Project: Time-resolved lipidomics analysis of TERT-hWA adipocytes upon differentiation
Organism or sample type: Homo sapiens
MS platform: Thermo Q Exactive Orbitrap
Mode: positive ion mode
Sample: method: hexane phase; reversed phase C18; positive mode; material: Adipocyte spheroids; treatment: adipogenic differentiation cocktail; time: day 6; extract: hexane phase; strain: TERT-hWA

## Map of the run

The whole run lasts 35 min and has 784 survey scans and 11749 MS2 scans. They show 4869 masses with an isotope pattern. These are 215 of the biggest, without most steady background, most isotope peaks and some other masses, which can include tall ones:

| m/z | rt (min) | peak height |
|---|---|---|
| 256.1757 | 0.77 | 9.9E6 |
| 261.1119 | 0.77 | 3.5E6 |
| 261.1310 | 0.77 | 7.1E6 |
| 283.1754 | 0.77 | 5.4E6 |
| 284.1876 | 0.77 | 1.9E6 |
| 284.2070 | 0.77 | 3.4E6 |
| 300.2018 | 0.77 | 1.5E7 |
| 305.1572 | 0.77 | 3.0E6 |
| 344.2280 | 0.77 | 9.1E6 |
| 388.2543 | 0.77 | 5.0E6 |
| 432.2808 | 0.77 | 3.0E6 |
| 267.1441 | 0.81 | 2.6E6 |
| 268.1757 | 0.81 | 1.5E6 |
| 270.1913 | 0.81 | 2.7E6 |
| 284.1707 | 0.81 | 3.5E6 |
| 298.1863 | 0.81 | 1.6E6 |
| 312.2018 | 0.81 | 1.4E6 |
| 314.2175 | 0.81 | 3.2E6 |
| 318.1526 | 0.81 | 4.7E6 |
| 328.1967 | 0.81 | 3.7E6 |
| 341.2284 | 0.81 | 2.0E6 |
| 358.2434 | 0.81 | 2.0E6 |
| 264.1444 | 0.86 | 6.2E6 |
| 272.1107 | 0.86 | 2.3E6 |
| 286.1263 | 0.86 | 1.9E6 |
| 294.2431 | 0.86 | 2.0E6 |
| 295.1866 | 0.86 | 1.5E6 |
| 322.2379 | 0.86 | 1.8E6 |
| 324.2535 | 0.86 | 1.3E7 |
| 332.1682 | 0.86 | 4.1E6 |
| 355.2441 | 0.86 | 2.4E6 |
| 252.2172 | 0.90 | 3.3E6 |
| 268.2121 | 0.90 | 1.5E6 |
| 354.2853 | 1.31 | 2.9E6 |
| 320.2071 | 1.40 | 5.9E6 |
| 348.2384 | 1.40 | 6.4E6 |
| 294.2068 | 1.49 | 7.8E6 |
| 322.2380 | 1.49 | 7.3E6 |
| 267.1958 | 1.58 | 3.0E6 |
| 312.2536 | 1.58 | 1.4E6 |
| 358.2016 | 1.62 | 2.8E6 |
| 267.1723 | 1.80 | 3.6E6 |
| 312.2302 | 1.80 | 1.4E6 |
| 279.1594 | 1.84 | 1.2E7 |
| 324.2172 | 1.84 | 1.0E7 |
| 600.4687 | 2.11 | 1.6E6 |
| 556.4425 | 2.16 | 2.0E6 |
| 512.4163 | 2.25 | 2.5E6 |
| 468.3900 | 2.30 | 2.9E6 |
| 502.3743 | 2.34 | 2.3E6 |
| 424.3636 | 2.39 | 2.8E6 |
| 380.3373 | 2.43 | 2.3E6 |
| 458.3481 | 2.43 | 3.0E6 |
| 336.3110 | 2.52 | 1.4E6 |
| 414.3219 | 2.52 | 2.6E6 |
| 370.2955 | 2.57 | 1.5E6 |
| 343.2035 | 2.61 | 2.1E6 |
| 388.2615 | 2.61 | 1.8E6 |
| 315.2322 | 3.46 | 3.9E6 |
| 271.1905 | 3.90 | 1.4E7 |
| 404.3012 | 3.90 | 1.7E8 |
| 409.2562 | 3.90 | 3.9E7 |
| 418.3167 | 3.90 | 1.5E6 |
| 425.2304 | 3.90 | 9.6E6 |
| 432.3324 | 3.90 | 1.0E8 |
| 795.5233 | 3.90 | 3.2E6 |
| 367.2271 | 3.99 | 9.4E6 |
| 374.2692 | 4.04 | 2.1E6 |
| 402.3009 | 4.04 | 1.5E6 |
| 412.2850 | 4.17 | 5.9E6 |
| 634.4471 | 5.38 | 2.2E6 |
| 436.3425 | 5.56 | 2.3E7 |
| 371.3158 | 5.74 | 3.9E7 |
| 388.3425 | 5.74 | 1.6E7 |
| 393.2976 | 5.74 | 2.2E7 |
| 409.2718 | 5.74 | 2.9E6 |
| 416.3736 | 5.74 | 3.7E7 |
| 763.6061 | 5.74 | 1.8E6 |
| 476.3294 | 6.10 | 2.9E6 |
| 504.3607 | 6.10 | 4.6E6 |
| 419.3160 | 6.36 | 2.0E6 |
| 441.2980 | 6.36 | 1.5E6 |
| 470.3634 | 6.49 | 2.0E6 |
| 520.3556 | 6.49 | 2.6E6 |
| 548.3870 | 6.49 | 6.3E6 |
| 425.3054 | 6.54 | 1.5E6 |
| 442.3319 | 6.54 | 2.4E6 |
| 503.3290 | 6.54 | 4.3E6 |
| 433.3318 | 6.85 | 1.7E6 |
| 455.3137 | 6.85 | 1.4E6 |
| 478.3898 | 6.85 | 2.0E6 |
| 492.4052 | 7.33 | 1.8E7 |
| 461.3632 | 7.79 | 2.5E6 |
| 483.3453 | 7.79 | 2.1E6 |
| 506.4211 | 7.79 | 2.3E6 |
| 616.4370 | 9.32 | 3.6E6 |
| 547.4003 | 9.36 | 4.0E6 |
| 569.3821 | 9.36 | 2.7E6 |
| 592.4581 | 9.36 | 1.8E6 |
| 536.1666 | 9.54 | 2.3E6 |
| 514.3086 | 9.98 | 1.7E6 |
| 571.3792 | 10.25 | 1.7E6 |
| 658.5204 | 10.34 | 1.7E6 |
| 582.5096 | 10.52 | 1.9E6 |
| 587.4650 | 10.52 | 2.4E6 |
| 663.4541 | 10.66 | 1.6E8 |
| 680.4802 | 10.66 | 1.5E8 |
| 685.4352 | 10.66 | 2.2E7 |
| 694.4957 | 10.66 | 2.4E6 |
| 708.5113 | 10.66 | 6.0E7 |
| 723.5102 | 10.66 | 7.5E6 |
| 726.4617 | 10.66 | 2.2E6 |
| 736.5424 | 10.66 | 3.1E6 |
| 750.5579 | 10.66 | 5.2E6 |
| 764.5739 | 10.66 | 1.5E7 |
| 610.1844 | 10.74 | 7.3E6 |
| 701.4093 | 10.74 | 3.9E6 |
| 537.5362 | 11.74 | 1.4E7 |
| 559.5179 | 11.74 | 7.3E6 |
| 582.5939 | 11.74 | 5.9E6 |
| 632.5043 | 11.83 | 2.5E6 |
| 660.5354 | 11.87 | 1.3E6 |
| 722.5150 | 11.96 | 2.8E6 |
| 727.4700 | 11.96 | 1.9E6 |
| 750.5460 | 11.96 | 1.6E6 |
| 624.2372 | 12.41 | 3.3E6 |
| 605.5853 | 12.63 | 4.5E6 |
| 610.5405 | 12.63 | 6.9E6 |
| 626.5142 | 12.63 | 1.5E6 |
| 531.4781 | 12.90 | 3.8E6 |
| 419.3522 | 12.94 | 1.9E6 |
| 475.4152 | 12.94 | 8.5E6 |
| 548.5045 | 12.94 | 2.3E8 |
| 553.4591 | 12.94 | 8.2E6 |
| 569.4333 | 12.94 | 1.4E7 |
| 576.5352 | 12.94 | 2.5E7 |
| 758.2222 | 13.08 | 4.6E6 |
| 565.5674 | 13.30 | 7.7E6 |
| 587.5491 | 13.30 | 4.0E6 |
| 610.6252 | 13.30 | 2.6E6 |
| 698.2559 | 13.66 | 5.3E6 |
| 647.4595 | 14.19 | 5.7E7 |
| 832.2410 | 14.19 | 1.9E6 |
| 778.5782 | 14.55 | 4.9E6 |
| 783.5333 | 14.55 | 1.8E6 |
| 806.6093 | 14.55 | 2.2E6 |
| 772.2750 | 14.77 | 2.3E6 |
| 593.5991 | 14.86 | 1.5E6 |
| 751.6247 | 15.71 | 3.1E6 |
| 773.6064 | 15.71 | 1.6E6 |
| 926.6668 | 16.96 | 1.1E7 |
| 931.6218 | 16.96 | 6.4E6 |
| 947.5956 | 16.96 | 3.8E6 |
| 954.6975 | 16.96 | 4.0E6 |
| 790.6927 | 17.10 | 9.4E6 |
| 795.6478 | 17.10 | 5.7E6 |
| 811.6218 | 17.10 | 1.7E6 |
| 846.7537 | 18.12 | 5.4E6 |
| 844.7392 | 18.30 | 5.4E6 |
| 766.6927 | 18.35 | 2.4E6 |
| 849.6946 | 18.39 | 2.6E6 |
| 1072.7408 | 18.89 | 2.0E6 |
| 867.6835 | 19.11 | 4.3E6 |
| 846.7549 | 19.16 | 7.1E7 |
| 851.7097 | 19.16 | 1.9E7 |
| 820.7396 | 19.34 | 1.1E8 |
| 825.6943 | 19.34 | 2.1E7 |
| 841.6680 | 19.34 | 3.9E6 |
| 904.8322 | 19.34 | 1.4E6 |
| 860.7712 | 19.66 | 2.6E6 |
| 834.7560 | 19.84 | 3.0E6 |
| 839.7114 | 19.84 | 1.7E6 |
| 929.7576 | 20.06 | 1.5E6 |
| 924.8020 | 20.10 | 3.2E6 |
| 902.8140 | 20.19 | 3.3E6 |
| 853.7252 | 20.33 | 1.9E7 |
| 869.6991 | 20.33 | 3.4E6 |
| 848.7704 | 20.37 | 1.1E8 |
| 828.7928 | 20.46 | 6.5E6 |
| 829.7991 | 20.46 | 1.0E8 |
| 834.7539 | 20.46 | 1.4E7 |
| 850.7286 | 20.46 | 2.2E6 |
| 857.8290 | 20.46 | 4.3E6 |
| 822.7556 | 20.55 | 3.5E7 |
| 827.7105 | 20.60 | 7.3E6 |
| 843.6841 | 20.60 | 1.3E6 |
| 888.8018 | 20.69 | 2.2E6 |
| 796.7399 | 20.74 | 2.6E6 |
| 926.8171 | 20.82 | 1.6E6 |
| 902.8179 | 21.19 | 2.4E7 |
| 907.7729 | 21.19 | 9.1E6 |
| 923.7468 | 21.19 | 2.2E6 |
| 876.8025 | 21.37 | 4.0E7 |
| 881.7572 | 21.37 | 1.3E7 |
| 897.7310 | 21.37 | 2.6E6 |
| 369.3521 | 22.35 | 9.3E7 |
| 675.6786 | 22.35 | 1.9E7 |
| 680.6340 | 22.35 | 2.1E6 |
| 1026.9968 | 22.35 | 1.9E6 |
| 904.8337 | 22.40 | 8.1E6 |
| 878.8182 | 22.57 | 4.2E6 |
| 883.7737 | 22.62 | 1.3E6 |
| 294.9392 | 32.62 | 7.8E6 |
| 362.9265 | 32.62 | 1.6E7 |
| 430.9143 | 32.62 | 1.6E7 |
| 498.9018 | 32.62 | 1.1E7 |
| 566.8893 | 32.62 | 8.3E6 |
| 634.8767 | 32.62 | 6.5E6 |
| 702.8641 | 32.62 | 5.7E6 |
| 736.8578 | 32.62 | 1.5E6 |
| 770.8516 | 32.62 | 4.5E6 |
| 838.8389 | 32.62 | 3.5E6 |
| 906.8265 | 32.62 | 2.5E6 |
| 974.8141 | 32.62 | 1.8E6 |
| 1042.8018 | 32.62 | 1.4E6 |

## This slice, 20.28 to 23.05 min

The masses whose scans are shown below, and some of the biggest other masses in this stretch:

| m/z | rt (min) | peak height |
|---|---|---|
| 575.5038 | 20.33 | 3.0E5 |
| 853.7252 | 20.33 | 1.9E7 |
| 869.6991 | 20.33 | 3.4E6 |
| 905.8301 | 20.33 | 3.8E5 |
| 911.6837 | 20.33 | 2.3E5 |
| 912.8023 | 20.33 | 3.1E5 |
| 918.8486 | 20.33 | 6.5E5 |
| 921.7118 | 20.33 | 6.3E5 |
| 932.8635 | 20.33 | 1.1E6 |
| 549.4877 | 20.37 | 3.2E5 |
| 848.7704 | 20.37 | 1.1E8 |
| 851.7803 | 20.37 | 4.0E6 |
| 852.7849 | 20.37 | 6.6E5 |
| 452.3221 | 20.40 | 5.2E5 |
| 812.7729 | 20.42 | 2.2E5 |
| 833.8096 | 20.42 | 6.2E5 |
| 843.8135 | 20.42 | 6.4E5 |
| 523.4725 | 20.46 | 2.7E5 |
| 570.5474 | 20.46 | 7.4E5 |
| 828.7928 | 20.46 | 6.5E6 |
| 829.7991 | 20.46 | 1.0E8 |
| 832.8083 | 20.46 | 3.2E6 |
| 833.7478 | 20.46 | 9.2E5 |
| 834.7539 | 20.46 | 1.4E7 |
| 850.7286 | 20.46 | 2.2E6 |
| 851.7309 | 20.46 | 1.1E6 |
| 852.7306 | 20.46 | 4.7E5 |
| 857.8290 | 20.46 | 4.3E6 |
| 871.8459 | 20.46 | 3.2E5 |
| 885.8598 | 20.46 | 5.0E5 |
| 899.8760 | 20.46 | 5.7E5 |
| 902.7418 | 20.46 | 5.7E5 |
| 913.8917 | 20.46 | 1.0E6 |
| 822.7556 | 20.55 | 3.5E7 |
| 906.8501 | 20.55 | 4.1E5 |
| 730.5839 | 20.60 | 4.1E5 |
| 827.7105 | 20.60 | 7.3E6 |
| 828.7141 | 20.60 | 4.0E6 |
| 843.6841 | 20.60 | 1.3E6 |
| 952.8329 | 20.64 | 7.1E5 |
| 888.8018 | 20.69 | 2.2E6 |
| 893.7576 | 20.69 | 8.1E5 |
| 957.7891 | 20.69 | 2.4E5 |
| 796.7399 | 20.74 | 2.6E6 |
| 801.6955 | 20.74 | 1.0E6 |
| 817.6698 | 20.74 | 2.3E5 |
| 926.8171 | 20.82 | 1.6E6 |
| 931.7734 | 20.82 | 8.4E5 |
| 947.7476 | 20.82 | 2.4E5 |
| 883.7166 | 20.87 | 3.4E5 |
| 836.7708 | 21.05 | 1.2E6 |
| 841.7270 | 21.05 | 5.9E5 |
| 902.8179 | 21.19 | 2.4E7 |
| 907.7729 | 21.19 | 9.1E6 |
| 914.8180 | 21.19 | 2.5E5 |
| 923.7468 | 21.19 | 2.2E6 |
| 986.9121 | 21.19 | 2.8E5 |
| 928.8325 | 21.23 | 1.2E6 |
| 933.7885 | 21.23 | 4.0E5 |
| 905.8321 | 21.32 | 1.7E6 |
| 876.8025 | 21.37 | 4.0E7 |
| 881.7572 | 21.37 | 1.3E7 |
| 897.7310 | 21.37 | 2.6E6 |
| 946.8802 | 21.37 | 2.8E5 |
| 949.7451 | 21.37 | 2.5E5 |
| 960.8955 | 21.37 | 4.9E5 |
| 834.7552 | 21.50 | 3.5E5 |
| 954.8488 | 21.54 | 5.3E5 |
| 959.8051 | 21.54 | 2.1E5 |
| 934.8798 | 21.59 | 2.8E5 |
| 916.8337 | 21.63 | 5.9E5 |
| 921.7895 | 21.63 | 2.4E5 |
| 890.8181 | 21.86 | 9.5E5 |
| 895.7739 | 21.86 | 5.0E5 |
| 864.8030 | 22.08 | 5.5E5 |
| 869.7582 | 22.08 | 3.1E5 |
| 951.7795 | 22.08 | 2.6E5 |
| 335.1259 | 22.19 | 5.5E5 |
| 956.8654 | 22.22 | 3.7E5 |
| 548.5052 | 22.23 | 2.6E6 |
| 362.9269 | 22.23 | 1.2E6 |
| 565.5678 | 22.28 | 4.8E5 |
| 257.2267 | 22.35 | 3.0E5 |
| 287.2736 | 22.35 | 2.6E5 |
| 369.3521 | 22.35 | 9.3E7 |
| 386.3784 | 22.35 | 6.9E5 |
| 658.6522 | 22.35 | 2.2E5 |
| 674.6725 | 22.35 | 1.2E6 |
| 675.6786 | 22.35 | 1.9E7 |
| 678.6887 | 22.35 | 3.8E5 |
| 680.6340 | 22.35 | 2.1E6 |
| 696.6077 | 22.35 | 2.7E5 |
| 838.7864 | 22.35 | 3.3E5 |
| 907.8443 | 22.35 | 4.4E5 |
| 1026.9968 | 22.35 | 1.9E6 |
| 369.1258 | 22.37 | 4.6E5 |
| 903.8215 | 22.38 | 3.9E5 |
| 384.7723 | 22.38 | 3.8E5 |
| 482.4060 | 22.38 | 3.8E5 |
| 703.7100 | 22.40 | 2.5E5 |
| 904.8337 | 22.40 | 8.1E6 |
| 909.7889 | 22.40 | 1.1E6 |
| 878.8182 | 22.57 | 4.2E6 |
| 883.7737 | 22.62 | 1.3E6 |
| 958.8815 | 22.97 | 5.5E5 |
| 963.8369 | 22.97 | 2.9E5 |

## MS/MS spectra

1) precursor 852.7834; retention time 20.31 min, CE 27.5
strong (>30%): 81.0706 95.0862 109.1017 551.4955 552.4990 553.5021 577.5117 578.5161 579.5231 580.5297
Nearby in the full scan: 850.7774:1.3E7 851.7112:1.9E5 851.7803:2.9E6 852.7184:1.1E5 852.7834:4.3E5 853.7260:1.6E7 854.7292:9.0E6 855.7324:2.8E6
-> Fragments with one fitting formula: 109.1017 C8H13+, 95.0862 C7H11+, 81.0706 C6H9+.

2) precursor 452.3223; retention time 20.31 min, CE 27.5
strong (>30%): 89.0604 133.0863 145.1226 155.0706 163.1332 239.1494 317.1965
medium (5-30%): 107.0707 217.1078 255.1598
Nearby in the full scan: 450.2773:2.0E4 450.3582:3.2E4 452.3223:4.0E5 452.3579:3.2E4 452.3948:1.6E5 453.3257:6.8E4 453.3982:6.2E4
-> [M+NH4]+ of C22H42O8, probably Bis[2-(2-butoxyethoxy)ethyl] hexandioate, CCCCOCCOCCOC(=O)CCCCC(=O)OCCOCCOCCCC. Confidence 0.72.
Possible structures for C22H42O8 [M+NH4]+ (probability):
- 72% Bis[2-(2-butoxyethoxy)ethyl] hexandioate, CCCCOCCOCCOC(=O)CCCCC(=O)OCCOCCOCCCC
- 28% not listed
Fragment ions:
- 89.0604 = C4H9O2+
- 107.0707 = C4H11O3+
- 133.0863 = C6H13O3+
- 145.1226 = C8H17O2+ (*CCOCCOCCCC)
- 155.0706 = C8H11O3+
- 163.1332 = C8H19O3+ (*OCCOCCOCCCC)
- 217.1078 = C10H17O5+
- 239.1494 = C10H23O6+

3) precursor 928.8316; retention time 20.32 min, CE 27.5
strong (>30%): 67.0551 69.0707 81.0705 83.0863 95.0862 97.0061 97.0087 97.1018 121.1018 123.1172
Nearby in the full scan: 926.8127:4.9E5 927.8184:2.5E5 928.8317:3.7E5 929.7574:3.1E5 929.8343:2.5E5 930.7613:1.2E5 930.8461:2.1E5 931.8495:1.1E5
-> Ion formula probably C57H111NNaO6+. This ion alone may not settle the call. Confidence 0.53.
Fragment ions:
- 67.0551 = C5H7+
- 69.0707 = C5H9+
- 81.0705 = C6H9+
- 83.0863 = C6H11+
- 95.0862 = C7H11+
- 97.1018 = C7H13+
- 121.1018 = C9H13+
- 123.1172 = C9H15+

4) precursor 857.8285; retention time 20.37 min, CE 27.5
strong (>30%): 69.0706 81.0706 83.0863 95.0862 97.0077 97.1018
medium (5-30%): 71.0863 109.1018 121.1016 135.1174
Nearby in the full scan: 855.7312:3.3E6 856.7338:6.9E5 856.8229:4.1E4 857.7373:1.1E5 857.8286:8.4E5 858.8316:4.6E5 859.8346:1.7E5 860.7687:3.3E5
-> Fragments with one fitting formula: 135.1174 C10H15+, 121.1016 C9H13+, 109.1018 C8H13+, 97.1018 C7H13+, 95.0862 C7H11+, 83.0863 C6H11+, 81.0706 C6H9+, 71.0863 C5H11+, 69.0706 C5H9+.

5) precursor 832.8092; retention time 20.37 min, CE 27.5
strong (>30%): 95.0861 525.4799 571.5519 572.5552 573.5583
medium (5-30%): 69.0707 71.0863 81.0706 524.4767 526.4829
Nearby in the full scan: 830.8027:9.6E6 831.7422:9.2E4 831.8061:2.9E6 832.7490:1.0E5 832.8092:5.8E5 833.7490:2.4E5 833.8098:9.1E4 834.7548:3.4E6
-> Fragments with one fitting formula: 95.0861 C7H11+, 81.0706 C6H9+, 71.0863 C5H11+, 69.0707 C5H9+.

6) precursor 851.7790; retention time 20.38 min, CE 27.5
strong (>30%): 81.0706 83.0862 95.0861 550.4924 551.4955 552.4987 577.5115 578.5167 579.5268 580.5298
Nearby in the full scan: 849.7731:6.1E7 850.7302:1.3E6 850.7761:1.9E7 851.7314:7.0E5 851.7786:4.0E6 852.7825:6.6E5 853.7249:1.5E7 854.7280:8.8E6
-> The ion is C52H103N2O6+. This ion alone may not settle the call. Confidence 0.90.
Fragment ions:
- 81.0706 = C6H9+
- 83.0862 = C6H11+
- 95.0861 = C7H11+
- 578.5167 = C36H68NO4+

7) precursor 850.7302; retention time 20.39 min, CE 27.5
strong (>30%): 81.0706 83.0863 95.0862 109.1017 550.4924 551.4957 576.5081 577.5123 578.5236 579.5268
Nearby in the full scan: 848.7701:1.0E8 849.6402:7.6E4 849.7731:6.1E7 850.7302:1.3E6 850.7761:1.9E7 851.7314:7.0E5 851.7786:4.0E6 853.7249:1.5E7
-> Fragments with one fitting formula: 109.1017 C8H13+, 95.0862 C7H11+, 83.0863 C6H11+, 81.0706 C6H9+. The spectrum may be mixed.

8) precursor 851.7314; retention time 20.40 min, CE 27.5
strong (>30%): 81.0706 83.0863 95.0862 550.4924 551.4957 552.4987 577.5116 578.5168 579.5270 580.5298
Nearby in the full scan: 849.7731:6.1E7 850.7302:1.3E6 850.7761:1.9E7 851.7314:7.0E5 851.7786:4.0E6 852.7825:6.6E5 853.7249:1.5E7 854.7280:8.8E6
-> Fragments with one fitting formula: 95.0862 C7H11+, 83.0863 C6H11+, 81.0706 C6H9+. The spectrum may be mixed.

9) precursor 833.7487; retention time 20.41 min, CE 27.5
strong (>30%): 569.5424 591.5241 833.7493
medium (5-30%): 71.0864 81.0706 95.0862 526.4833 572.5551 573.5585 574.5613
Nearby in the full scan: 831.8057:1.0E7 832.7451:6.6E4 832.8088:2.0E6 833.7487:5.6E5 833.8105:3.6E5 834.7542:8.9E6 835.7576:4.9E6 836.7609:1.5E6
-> Fragments with one fitting formula: 95.0862 C7H11+, 81.0706 C6H9+, 71.0864 C5H11+.

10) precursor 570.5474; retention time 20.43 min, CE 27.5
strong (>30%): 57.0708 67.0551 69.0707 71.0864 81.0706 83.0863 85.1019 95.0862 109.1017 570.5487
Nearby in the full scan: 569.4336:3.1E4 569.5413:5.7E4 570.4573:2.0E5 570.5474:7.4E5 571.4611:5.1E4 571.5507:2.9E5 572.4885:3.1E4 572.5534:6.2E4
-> Ion formula probably C35H72NO4+. The call may need more than this one scan. Confidence 0.72.
Fragment ions:
- 57.0708 = C4H9+
- 67.0551 = C5H7+
- 69.0707 = C5H9+
- 71.0864 = C5H11+
- 81.0706 = C6H9+
- 83.0863 = C6H11+
- 85.1019 = C6H13+
- 95.0862 = C7H11+
- 109.1017 = C8H13+
- 570.5487 = C35H72NO4+ precursor

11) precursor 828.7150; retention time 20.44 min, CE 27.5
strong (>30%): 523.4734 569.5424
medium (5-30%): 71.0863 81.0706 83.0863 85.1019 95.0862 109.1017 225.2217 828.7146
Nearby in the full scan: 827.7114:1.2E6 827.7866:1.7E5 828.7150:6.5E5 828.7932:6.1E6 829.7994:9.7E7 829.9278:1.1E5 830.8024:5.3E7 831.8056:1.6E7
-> The ion is C51H96NaO6+. Confidence 0.90. Class: Glycerolipids. What was isolated is the M+1 isotope of that ion. The spectrum may be mixed.

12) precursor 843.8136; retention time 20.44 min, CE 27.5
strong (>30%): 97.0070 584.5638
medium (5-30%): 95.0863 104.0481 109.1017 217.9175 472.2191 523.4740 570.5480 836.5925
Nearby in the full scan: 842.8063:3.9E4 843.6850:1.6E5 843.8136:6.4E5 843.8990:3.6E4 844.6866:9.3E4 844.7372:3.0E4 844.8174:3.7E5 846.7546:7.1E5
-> Fragments with one fitting formula: 109.1017 C8H13+, 95.0863 C7H11+.

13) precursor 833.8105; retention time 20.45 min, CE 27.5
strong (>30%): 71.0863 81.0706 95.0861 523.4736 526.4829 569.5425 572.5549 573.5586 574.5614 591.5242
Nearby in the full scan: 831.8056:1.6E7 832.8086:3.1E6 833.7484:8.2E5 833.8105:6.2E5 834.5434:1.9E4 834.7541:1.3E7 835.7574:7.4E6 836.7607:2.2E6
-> Fragments with one fitting formula: 95.0861 C7H11+, 81.0706 C6H9+, 71.0863 C5H11+. The spectrum may be mixed.

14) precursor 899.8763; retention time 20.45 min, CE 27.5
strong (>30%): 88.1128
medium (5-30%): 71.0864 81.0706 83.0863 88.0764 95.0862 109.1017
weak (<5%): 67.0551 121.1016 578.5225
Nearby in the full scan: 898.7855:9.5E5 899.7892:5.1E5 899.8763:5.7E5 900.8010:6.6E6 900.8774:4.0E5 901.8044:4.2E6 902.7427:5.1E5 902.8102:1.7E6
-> Fragments with one fitting formula: 109.1017 C8H13+, 95.0862 C7H11+, 88.1128 C5H14N+, 88.0764 C4H10NO+, 83.0863 C6H11+, 81.0706 C6H9+, 71.0864 C5H11+.

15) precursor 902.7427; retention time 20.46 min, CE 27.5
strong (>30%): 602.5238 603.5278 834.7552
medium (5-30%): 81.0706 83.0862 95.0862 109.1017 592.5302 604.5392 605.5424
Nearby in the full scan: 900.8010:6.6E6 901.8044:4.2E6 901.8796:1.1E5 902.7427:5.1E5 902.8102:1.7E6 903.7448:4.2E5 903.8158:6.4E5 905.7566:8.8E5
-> The ion is C53H101NNaO8+. This ion alone may not settle the call. Confidence 0.93.
Fragment ions:
- 81.0706 = C6H9+
- 83.0862 = C6H11+
- 95.0862 = C7H11+
- 109.1017 = C8H13+
- 592.5302 = C35H71NNaO4+
- 605.5424 = C38H71NO4+•

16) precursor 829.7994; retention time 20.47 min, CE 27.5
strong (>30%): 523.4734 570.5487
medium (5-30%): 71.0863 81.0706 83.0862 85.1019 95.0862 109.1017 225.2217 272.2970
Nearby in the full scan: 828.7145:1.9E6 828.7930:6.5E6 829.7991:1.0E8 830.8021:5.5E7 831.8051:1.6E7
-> Fragments with one fitting formula: 109.1017 C8H13+, 95.0862 C7H11+, 85.1019 C6H13+, 83.0862 C6H11+, 81.0706 C6H9+, 71.0863 C5H11+.

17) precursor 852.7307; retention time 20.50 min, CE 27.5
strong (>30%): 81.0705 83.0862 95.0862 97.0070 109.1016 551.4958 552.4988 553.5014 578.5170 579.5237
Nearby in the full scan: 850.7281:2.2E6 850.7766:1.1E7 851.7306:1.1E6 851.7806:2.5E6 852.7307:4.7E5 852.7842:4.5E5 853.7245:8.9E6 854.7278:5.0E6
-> Fragments with one fitting formula: 109.1016 C8H13+, 95.0862 C7H11+, 83.0862 C6H11+, 81.0705 C6H9+.

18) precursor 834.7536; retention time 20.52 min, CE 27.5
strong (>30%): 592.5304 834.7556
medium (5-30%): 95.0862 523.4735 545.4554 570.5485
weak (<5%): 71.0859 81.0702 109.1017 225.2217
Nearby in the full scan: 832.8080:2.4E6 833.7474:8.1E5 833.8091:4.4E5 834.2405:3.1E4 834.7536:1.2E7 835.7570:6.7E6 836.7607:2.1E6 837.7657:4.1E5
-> Ion formula probably C52H100NO6+. Confidence 0.58.
Fragment ions:
- 71.0859 = C5H11+
- 81.0702 = C6H9+
- 95.0862 = C7H11+
- 109.1017 = C8H13+
- 225.2217 = C15H29O+
- 523.4735 = C33H63O4+
- 570.5485 = C35H72NO4+
- 834.7556 = C52H100NO6+ precursor

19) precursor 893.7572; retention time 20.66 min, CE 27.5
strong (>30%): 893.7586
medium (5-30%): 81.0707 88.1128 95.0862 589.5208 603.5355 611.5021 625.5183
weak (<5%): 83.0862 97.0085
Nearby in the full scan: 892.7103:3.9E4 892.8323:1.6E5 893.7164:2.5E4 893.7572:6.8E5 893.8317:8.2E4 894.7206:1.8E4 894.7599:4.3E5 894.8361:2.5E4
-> Ion C56H102NaO6+, likely [M+Na]+ of C56H102O6; structure open. Confidence 0.93. Class: Glycerolipids.
Fragment ions:
- 81.0707 = C6H9+
- 83.0862 = C6H11+
- 95.0862 = C7H11+
- 611.5021 = C38H68NaO4+
- 625.5183 = C39H70NaO4+
- 893.7586 = C56H102NaO6+ precursor

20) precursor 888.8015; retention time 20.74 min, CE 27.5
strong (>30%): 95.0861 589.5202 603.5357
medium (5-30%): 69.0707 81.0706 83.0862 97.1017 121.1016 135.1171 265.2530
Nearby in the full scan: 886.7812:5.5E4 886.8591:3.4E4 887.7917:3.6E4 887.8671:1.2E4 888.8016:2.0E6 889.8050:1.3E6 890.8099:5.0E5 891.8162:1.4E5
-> Appears at about the same time as scan 19, and the two masses fit one molecule, C56H102O6, as [M+Na]+ there and [M+NH4]+ here. [M+NH4]+ of TG 53:3, C56H102O6 (rule-based lipid annotation). Sum composition; the individual chains are not resolved.
Fragment ions:
- 69.0707 = C5H9+
- 81.0706 = C6H9+
- 83.0862 = C6H11+
- 95.0861 = C7H11+
- 97.1017 = C7H13+
- 121.1016 = C9H13+
- 135.1171 = C10H15+
- 265.2530 = C18H33O+
- 589.5202 = C38H69O4+
- 603.5357 = C39H71O4+

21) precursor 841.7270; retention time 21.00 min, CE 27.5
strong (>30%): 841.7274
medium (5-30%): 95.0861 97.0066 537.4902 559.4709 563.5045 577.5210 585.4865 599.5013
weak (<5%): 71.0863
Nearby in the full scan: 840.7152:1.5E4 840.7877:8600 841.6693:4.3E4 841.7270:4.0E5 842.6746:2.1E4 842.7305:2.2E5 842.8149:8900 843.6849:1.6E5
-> Ion C52H98NaO6+, likely [M+Na]+ of C52H98O6; structure open. Confidence 0.90. Class: Glycerolipids.
Fragment ions:
- 71.0863 = C5H11+
- 95.0861 = C7H11+
- 537.4902 = C34H65O4+
- 559.4709 = C34H64NaO4+
- 585.4865 = C36H66NaO4+
- 841.7274 = C52H98NaO6+ precursor

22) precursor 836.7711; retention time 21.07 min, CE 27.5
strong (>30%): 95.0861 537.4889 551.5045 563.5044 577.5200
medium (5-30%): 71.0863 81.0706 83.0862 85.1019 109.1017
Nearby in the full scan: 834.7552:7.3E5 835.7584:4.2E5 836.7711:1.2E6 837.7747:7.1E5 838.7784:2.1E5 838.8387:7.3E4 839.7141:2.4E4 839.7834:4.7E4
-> Appears at about the same time as scan 21, and together they fit one molecule, C52H98O6, as [M+Na]+ there and [M+NH4]+ here. [M+NH4]+ of TG 49:1, C52H98O6 (rule-based lipid annotation).
Fragment ions:
- 71.0863 = C5H11+
- 81.0706 = C6H9+
- 83.0862 = C6H11+
- 85.1019 = C6H13+
- 95.0861 = C7H11+
- 109.1017 = C8H13+
- 537.4889 = C34H65O4+
- 551.5045 = C35H67O4+
- 563.5044 = C36H67O4+
- 577.5200 = C37H69O4+

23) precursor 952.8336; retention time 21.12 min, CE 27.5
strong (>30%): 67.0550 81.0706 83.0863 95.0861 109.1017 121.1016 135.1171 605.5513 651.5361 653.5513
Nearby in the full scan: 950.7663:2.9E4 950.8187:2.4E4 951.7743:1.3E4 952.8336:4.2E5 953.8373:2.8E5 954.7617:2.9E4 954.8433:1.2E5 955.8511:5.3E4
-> Ion formula probably C61H110NO6+.
Fragment ions:
- 67.0550 = C5H7+
- 81.0706 = C6H9+
- 83.0863 = C6H11+
- 95.0861 = C7H11+
- 109.1017 = C8H13+
- 121.1016 = C9H13+
- 135.1171 = C10H15+
- 605.5513 = C39H73O4+
- 651.5361 = C43H71O4+
- 653.5513 = C43H73O4+

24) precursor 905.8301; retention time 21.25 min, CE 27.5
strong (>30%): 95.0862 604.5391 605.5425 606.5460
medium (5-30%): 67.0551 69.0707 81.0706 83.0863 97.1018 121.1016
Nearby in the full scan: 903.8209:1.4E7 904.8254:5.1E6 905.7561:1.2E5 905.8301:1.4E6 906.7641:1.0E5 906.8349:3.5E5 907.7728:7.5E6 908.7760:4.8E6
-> The ion is C56H109N2O6+. This ion alone may not settle the call. Confidence 0.91.
Fragment ions:
- 67.0551 = C5H7+
- 69.0707 = C5H9+
- 81.0706 = C6H9+
- 83.0863 = C6H11+
- 95.0862 = C7H11+
- 97.1018 = C7H13+
- 121.1016 = C9H13+
- 605.5425 = C38H71NO4+•

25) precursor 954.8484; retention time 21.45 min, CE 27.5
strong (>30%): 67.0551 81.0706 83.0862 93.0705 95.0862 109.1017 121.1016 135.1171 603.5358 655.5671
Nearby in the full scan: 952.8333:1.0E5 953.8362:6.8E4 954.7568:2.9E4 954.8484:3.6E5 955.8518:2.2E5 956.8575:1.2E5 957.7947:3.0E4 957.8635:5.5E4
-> Level 3: TG 58:5 | C61H108O6 | [M+NH4]+.
Fragment ions:
- 67.0551 = C5H7+
- 81.0706 = C6H9+
- 83.0862 = C6H11+
- 93.0705 = C7H9+
- 95.0862 = C7H11+
- 109.1017 = C8H13+
- 121.1016 = C9H13+
- 135.1171 = C10H15+
- 603.5358 = C39H71O4+
- 655.5671 = C43H75O4+

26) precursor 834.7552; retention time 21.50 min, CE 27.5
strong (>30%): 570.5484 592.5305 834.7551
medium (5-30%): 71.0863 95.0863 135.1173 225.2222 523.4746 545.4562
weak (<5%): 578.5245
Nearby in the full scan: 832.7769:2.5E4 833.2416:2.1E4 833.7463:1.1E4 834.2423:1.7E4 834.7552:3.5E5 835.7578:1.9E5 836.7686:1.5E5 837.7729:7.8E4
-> Ion formula probably C52H100NO6+. Confidence 0.58.
Fragment ions:
- 71.0863 = C5H11+
- 95.0863 = C7H11+
- 135.1173 = C10H15+
- 225.2222 = C15H29O+
- 523.4746 = C33H63O4+
- 570.5484 = C35H72NO4+
- 834.7551 = C52H100NO6+ precursor

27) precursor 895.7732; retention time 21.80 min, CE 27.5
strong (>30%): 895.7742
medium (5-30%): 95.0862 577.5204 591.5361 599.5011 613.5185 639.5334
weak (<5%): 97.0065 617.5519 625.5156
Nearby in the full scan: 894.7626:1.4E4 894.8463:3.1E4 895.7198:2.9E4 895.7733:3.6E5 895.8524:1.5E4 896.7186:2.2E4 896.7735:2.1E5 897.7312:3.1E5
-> Ion formula probably C56H104NaO6+.
Fragment ions:
- 95.0862 = C7H11+
- 613.5185 = C38H70NaO4+
- 639.5334 = C40H72NaO4+
- 895.7742 = C56H104NaO6+ precursor

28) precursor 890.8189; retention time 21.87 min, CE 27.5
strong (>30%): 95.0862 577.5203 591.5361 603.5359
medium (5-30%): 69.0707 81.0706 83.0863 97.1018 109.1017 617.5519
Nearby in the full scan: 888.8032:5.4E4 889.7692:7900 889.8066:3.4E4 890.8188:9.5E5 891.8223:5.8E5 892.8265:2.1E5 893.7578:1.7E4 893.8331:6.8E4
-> Level 3: TG 53:2 | C56H104O6 | [M+NH4]+.
Fragment ions:
- 69.0707 = C5H9+
- 81.0706 = C6H9+
- 83.0863 = C6H11+
- 95.0862 = C7H11+
- 97.1018 = C7H13+
- 109.1017 = C8H13+
- 577.5203 = C37H69O4+
- 591.5361 = C38H71O4+
- 603.5359 = C39H71O4+
- 617.5519 = C40H73O4+

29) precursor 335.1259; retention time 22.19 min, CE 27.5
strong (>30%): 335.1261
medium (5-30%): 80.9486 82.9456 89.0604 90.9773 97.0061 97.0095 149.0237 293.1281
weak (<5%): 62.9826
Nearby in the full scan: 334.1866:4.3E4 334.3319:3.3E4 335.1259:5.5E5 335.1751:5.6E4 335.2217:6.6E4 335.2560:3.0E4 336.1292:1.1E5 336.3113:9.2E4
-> The ion is C19H20NaO4+. This ion alone may not settle the call.

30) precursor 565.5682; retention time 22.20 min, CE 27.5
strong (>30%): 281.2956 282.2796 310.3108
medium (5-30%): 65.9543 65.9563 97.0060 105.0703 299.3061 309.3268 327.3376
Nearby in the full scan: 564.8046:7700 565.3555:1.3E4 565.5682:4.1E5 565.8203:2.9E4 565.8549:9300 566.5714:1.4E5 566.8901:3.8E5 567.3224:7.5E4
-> [M+H]+ of C36H72N2O2; probably N-[2-(hexadecanoylamino)ethyl]octadecanamide, CCCCCCCCCCCCCCCCCC(=O)NCCNC(=O)CCCCCCCCCCCCCCC or a near isomer. Confidence 0.72.
Fragment ions:
- 105.0703 = C8H9+
- 281.2956 = C18H37N2+
- 282.2796 = C18H36NO+
- 299.3061 = C18H39N2O+
- 309.3268 = C20H41N2+
- 310.3108 = C20H40NO+
- 327.3376 = C20H43N2O+

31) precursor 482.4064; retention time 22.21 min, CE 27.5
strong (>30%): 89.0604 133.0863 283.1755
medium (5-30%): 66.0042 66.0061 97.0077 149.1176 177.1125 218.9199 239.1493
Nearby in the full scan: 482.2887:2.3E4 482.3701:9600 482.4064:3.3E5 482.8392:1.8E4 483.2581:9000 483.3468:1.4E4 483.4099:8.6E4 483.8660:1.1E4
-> Ion C25H56NO7+, likely [M+NH4]+ of C25H52O7; structure open. Confidence 0.89. Class: Organooxygen compounds.
Possible structures for C25H52O7 [M+NH4]+ (probability):
- 27% CCCCCCCCCCCCCOCCOCCOCCOCCOCCOCCO
- 8% CCCCCCCCCCCC(C)OCCOCCOCCOCCOCCOCCO (in silico)
- 65% not listed
Fragment ions:
- 149.1176 = C7H17O3+
- 239.1493 = C10H23O6+
- 283.1755 = C12H27O7+

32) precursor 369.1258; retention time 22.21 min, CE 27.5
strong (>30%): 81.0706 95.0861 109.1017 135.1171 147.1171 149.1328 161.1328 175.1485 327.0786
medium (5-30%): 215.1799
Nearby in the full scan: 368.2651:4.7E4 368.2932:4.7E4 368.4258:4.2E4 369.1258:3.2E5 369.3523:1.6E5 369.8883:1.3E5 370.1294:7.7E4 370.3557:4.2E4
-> Tentatively 2-Isopropylphenyl diphenyl phosphate, CC(C)c1ccccc1OP(=O)(Oc1ccccc1)Oc1ccccc1 or a related isomer (C21H21O4P, [M+H]+). This scan alone may not settle the call. Confidence 0.69. The spectrum may be mixed.
Possible structures for C21H21O4P [M+H]+ (probability):
- 27% 2-Isopropylphenyl diphenyl phosphate, CC(C)c1ccccc1OP(=O)(Oc1ccccc1)Oc1ccccc1
- 4% diphenyl (4-propan-2-ylphenyl) phosphate, CC(C)c1ccc(OP(=O)(Oc2ccccc2)Oc2ccccc2)cc1
- 69% not listed
Fragment ions:
- 81.0706 = C6H9+
- 95.0861 = C7H11+
- 109.1017 = C8H13+
- 135.1171 = C10H15+
- 147.1171 = C11H15+
- 149.1328 = C11H17+
- 161.1328 = C12H17+
- 327.0786 = C18H16O4P+

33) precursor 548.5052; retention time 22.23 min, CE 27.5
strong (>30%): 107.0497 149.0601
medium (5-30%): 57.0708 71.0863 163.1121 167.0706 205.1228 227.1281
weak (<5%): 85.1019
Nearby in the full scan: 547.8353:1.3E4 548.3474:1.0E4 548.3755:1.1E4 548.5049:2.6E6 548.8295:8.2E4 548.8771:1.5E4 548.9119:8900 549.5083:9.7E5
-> [M+NH4]+ of C35H62O3; probably Irganox 1076, CCCCCCCCCCCCCCCCCCOC(=O)CCc1cc(C(C)(C)C)c(O)c(C(C)(C)C)c1 or a near isomer. Confidence 0.83. Class: Fatty Acyls.
Fragment ions:
- 57.0708 = C4H9+
- 71.0863 = C5H11+
- 85.1019 = C6H13+
- 107.0497 = C7H7O+
- 149.0601 = C9H9O2+
- 163.1121 = C11H15O+
- 167.0706 = C9H11O3+
- 205.1228 = C13H17O2+

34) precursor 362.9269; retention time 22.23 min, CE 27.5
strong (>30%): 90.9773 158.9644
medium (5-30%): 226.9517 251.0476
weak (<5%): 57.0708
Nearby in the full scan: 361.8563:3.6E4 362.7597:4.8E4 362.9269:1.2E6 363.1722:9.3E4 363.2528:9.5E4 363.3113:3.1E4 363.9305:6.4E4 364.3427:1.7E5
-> Likely salt cluster ion. Confidence 0.94.

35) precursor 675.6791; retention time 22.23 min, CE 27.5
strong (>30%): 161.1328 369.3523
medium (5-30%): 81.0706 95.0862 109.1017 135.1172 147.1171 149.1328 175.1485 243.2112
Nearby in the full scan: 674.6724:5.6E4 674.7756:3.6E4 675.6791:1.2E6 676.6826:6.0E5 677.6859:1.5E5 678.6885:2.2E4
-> Fragments with one fitting formula: 161.1328 C12H17+, 149.1328 C11H17+, 147.1171 C11H15+, 135.1172 C10H15+, 109.1017 C8H13+, 95.0862 C7H11+, 81.0706 C6H9+. Candidate ion formulas, none certain: C44H87N2O2+ 0.29; C49H87+ 0.28.

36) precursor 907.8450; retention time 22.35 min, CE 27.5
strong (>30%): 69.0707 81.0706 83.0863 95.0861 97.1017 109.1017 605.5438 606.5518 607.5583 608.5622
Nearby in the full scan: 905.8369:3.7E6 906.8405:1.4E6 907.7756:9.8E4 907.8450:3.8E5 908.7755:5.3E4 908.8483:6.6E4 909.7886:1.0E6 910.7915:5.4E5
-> The ion is C56H111N2O6+. This ion alone may not settle the call. Confidence 0.98.
Fragment ions:
- 69.0707 = C5H9+
- 81.0706 = C6H9+
- 83.0863 = C6H11+
- 95.0861 = C7H11+
- 97.1017 = C7H13+
- 109.1017 = C8H13+
- 608.5622 = C38H74NO4+

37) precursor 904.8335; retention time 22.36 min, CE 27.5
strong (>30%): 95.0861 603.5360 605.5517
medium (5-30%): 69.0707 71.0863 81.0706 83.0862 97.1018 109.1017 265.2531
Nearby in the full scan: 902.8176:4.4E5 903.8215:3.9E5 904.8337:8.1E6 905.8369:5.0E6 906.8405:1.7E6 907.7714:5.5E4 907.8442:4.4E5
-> triacylglycerol; TG 54:2; C57H106O6; [M+NH4]+.
Fragment ions:
- 69.0707 = C5H9+
- 71.0863 = C5H11+
- 81.0706 = C6H9+
- 83.0862 = C6H11+
- 95.0861 = C7H11+
- 97.1018 = C7H13+
- 109.1017 = C8H13+
- 265.2531 = C18H33O+
- 603.5360 = C39H71O4+
- 605.5517 = C39H73O4+

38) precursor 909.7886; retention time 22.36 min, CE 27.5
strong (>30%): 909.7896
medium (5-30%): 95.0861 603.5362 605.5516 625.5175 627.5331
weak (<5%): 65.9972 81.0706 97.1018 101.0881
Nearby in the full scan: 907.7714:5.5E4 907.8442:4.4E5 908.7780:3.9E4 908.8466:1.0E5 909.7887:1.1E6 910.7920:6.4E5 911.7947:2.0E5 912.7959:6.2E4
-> Elutes with scan 37, and together they fit one molecule, C57H106O6, as [M+NH4]+ there and [M+Na]+ here. The ion is then C57H106NaO6+.
Fragment ions:
- 81.0706 = C6H9+
- 95.0861 = C7H11+
- 97.1018 = C7H13+
- 625.5175 = C39H70NaO4+
- 627.5331 = C39H72NaO4+
- 909.7896 = C57H106NaO6+ precursor

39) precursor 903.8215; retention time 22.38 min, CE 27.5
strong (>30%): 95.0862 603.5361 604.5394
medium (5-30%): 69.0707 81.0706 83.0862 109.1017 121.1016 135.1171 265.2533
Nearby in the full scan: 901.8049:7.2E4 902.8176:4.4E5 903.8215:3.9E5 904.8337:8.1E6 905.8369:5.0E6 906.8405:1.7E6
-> The ion is C57H108NO6+. Confidence 0.96. Class: Glycerolipids. What was isolated is the M+1 isotope of that ion.

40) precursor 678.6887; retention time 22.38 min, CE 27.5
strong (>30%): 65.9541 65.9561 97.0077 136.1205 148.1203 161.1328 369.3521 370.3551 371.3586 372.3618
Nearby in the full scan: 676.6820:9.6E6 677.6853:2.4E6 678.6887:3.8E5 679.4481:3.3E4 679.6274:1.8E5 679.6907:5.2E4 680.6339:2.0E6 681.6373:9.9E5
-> Fragments with one fitting formula: 161.1328 C12H17+.

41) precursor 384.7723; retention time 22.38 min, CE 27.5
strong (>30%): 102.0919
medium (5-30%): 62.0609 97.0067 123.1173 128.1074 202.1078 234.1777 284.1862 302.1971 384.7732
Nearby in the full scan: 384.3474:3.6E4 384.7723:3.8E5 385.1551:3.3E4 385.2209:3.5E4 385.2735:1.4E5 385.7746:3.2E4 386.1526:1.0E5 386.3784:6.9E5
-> Fragments with one fitting formula: 128.1074 C7H14NO+, 123.1173 C9H15+, 102.0919 C5H12NO+.

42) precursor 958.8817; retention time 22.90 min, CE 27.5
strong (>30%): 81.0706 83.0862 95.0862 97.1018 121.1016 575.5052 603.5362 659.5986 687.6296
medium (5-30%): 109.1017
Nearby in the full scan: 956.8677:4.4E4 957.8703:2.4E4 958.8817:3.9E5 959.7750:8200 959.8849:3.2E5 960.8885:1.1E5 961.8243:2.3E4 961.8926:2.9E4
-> Level 3: TG 58:3 | C61H112O6 | [M+NH4]+.
Fragment ions:
- 81.0706 = C6H9+
- 83.0862 = C6H11+
- 95.0862 = C7H11+
- 97.1018 = C7H13+
- 109.1017 = C8H13+
- 121.1016 = C9H13+
- 575.5052 = C37H67O4+
- 603.5362 = C39H71O4+
- 659.5986 = C43H79O4+
- 687.6296 = C45H83O4+

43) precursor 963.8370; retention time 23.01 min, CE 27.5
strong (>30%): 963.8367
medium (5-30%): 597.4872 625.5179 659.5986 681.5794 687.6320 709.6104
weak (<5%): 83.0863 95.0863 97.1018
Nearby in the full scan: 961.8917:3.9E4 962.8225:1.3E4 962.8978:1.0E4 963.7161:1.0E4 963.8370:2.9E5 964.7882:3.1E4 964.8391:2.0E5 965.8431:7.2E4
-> Appears at about the same time as scan 42, and together they fit one molecule, C61H112O6, as [M+NH4]+ there and [M+Na]+ here. So this ion is probably C61H112NaO6+.
Fragment ions:
- 83.0863 = C6H11+
- 95.0863 = C7H11+
- 97.1018 = C7H13+
- 597.4872 = C37H66NaO4+
- 625.5179 = C39H70NaO4+
- 687.6320 = C45H83O4+
- 963.8367 = C61H112NaO6+ precursor

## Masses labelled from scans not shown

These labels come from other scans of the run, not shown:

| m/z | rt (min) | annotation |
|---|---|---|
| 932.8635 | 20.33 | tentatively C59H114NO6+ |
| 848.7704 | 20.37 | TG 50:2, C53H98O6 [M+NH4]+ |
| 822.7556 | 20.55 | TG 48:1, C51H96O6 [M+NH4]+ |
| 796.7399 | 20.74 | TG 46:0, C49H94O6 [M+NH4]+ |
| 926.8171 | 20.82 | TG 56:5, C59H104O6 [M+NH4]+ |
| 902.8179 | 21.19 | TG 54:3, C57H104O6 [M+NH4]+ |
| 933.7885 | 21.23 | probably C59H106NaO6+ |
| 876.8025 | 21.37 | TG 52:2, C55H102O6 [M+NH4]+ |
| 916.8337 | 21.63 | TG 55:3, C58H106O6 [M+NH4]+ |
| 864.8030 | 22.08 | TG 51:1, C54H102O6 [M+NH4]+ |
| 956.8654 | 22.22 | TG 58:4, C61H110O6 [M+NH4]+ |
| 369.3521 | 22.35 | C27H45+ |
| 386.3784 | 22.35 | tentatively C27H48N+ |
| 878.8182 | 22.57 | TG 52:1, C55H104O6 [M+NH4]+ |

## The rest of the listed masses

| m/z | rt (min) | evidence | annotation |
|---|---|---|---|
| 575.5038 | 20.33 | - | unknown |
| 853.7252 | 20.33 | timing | probably [M+Na]+ of the molecule that gives 848.7704 (TG 50:2) |
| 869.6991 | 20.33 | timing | probably [M+K]+ of the molecule that gives 848.7704 (TG 50:2) |
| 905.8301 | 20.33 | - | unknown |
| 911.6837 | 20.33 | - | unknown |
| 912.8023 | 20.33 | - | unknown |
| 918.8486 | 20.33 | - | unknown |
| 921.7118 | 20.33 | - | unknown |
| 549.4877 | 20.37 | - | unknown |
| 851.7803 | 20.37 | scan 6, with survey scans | probably an isotope peak of 848.7704, and not the ion that its scan alone suggests |
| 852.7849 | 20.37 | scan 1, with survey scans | probably an isotope peak of 848.7704 |
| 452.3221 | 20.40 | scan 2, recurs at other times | likely Bis[2-(2-butoxyethoxy)ethyl] hexandioate, C22H42O8 [M+NH4]+, usually a lab contaminant (perhaps background, or a peak's tail) |
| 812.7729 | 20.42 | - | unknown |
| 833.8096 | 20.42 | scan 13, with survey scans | probably an isotope peak of 829.7991 |
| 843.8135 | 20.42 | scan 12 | unknown |
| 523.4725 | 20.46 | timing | probably an in-source fragment of the molecule that gives 834.7539 (tentatively C52H100NO6+) |
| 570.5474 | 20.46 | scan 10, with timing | C35H72NO4+, probably an in-source fragment of the molecule that gives 834.7539 (tentatively C52H100NO6+) |
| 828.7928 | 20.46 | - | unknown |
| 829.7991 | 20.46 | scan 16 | unknown |
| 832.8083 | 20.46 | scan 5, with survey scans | probably an isotope peak of 829.7991 |
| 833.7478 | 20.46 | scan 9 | unknown |
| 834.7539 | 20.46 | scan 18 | tentatively C52H100NO6+ |
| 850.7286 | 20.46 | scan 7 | unknown |
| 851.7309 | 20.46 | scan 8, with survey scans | probably an isotope peak of 850.7286 |
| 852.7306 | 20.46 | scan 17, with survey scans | probably an isotope peak of 850.7286 |
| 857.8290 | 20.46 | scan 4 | unknown |
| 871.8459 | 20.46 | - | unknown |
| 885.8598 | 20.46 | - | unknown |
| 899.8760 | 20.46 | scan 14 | unknown |
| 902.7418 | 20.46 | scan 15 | probably C53H101NNaO8+ |
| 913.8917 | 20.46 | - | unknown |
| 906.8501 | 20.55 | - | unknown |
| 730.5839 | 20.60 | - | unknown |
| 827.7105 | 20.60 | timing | probably [M+Na]+ of the molecule that gives 822.7556 (TG 48:1) |
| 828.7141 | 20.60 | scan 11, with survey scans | probably an isotope peak of 827.7105 |
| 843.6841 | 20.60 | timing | probably [M+K]+ of the molecule that gives 822.7556 (TG 48:1) |
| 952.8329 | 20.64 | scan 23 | tentatively C61H110NO6+ |
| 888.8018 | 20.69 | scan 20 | TG 53:3, C56H102O6 [M+NH4]+ |
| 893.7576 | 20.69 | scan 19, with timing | probably [M+Na]+ of the molecule that gives 888.8018 (TG 53:3) |
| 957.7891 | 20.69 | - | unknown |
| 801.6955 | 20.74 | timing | probably [M+Na]+ of the molecule that gives 796.7399 (TG 46:0) |
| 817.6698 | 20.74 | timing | probably [M+K]+ of the molecule that gives 796.7399 (TG 46:0) |
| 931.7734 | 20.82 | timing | probably [M+Na]+ of the molecule that gives 926.8171 (TG 56:5) |
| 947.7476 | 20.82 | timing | probably [M+K]+ of the molecule that gives 926.8171 (TG 56:5) |
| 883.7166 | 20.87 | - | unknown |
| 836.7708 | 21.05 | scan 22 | TG 49:1, C52H98O6 [M+NH4]+ |
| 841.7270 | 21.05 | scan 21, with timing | probably [M+Na]+ of the molecule that gives 836.7708 (TG 49:1) |
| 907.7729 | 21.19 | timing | probably [M+Na]+ of the molecule that gives 902.8179 (TG 54:3) |
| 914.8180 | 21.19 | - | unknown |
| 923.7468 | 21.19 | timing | probably [M+K]+ of the molecule that gives 902.8179 (TG 54:3) |
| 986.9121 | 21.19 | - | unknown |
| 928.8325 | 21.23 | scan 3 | tentatively C57H111NNaO6+ |
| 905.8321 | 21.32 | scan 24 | probably C56H109N2O6+ |
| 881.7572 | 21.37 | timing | probably [M+Na]+ of the molecule that gives 876.8025 (TG 52:2) |
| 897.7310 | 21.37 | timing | probably [M+K]+ of the molecule that gives 876.8025 (TG 52:2) |
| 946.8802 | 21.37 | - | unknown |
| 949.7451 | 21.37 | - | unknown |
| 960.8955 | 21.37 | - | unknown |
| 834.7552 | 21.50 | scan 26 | tentatively C52H100NO6+ |
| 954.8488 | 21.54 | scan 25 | TG 58:5, C61H108O6 [M+NH4]+ |
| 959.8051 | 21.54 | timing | probably [M+Na]+ of the molecule that gives 954.8488 (TG 58:5) |
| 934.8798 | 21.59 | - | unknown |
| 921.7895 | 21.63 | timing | probably [M+Na]+ of the molecule that gives 916.8337 (TG 55:3) |
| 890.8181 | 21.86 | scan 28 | TG 53:2, C56H104O6 [M+NH4]+ |
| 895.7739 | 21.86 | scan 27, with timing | probably [M+Na]+ of the molecule that gives 890.8181 (TG 53:2) |
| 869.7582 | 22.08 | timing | probably [M+Na]+ of the molecule that gives 864.8030 (TG 51:1) |
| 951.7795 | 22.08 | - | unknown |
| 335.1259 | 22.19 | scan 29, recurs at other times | probably C19H20NaO4+ (perhaps background, or a peak's tail) |
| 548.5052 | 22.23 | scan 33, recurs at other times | likely Irganox 1076 or an isomer, C35H62O3 [M+NH4]+, usually a lab contaminant (perhaps background, or a peak's tail) |
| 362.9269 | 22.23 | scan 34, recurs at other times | probably a salt cluster ion (perhaps background, or a peak's tail) |
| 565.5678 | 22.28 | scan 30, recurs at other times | likely N-[2-(hexadecanoylamino)ethyl]octadecanamide or an isomer, C36H72N2O2 [M+H]+, usually a lab contaminant (perhaps background, or a peak's tail) |
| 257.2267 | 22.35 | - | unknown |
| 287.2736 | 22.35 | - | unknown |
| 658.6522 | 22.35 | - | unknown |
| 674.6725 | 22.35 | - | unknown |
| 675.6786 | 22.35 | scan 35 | unknown |
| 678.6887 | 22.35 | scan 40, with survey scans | probably an isotope peak of 675.6786 |
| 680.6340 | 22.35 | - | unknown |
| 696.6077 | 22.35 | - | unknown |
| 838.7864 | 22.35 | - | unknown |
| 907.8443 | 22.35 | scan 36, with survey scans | probably an isotope peak of 904.8337, and not the ion that its scan alone suggests |
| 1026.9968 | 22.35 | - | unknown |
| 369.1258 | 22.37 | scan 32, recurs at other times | tentatively 2-Isopropylphenyl diphenyl phosphate or an isomer, C21H21O4P [M+H]+ (the spectrum may be mixed), usually a lab contaminant (perhaps background, or a peak's tail) |
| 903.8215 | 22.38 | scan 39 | perhaps an isotope peak of C57H108NO6+ |
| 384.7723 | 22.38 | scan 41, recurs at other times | unknown (perhaps background, or a peak's tail) |
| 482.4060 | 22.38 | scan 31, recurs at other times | probably C25H52O7 [M+NH4]+ (perhaps background, or a peak's tail) |
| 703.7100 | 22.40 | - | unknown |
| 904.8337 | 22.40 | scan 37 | TG 54:2, C57H106O6 [M+NH4]+ |
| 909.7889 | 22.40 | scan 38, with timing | probably [M+Na]+ of the molecule that gives 904.8337 (TG 54:2) |
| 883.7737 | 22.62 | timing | probably [M+Na]+ of the molecule that gives 878.8182 (TG 52:1) |
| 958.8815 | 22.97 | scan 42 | TG 58:3, C61H112O6 [M+NH4]+ |
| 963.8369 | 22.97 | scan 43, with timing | probably [M+Na]+ of the molecule that gives 958.8815 (TG 58:3) |

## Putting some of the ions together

- At 20.37 min, 3 masses probably come from one molecule, TG 50:2 (C53H98O6): 848.7704 [M+NH4]+, 853.7252 [M+Na]+ and 869.6991 [M+K]+.
- At 20.55 min, 3 masses probably come from one molecule, TG 48:1 (C51H96O6): 822.7556 [M+NH4]+, 827.7105 [M+Na]+ and 843.6841 [M+K]+.
- At 20.69 min, 2 masses probably come from one molecule, TG 53:3 (C56H102O6): 888.8018 [M+NH4]+ and 893.7576 [M+Na]+.
- At 20.74 min, 3 masses probably come from one molecule, TG 46:0 (C49H94O6): 796.7399 [M+NH4]+, 801.6955 [M+Na]+ and 817.6698 [M+K]+.
- At 20.82 min, 3 masses probably come from one molecule, TG 56:5 (C59H104O6): 926.8171 [M+NH4]+, 931.7734 [M+Na]+ and 947.7476 [M+K]+.
- At 21.05 min, 2 masses probably come from one molecule, TG 49:1 (C52H98O6): 836.7708 [M+NH4]+ and 841.7270 [M+Na]+.
- At 21.19 min, 3 masses probably come from one molecule, TG 54:3 (C57H104O6): 902.8179 [M+NH4]+, 907.7729 [M+Na]+ and 923.7468 [M+K]+.
- At 21.37 min, 3 masses probably come from one molecule, TG 52:2 (C55H102O6): 876.8025 [M+NH4]+, 881.7572 [M+Na]+ and 897.7310 [M+K]+.
- At 21.54 min, 2 masses probably come from one molecule, TG 58:5 (C61H108O6): 954.8488 [M+NH4]+ and 959.8051 [M+Na]+.
- At 21.63 min, 2 masses probably come from one molecule, TG 55:3 (C58H106O6): 916.8337 [M+NH4]+ and 921.7895 [M+Na]+.
- At 21.86 min, 2 masses probably come from one molecule, TG 53:2 (C56H104O6): 890.8181 [M+NH4]+ and 895.7739 [M+Na]+.
- At 22.08 min, 2 masses probably come from one molecule, TG 51:1 (C54H102O6): 864.8030 [M+NH4]+ and 869.7582 [M+Na]+.
- At 22.40 min, 2 masses probably come from one molecule, TG 54:2 (C57H106O6): 904.8337 [M+NH4]+ and 909.7889 [M+Na]+.
- At 22.57 min, 2 masses probably come from one molecule, TG 52:1 (C55H104O6): 878.8182 [M+NH4]+ and 883.7737 [M+Na]+.
- At 22.97 min, 2 masses probably come from one molecule, TG 58:3 (C61H112O6): 958.8815 [M+NH4]+ and 963.8369 [M+Na]+.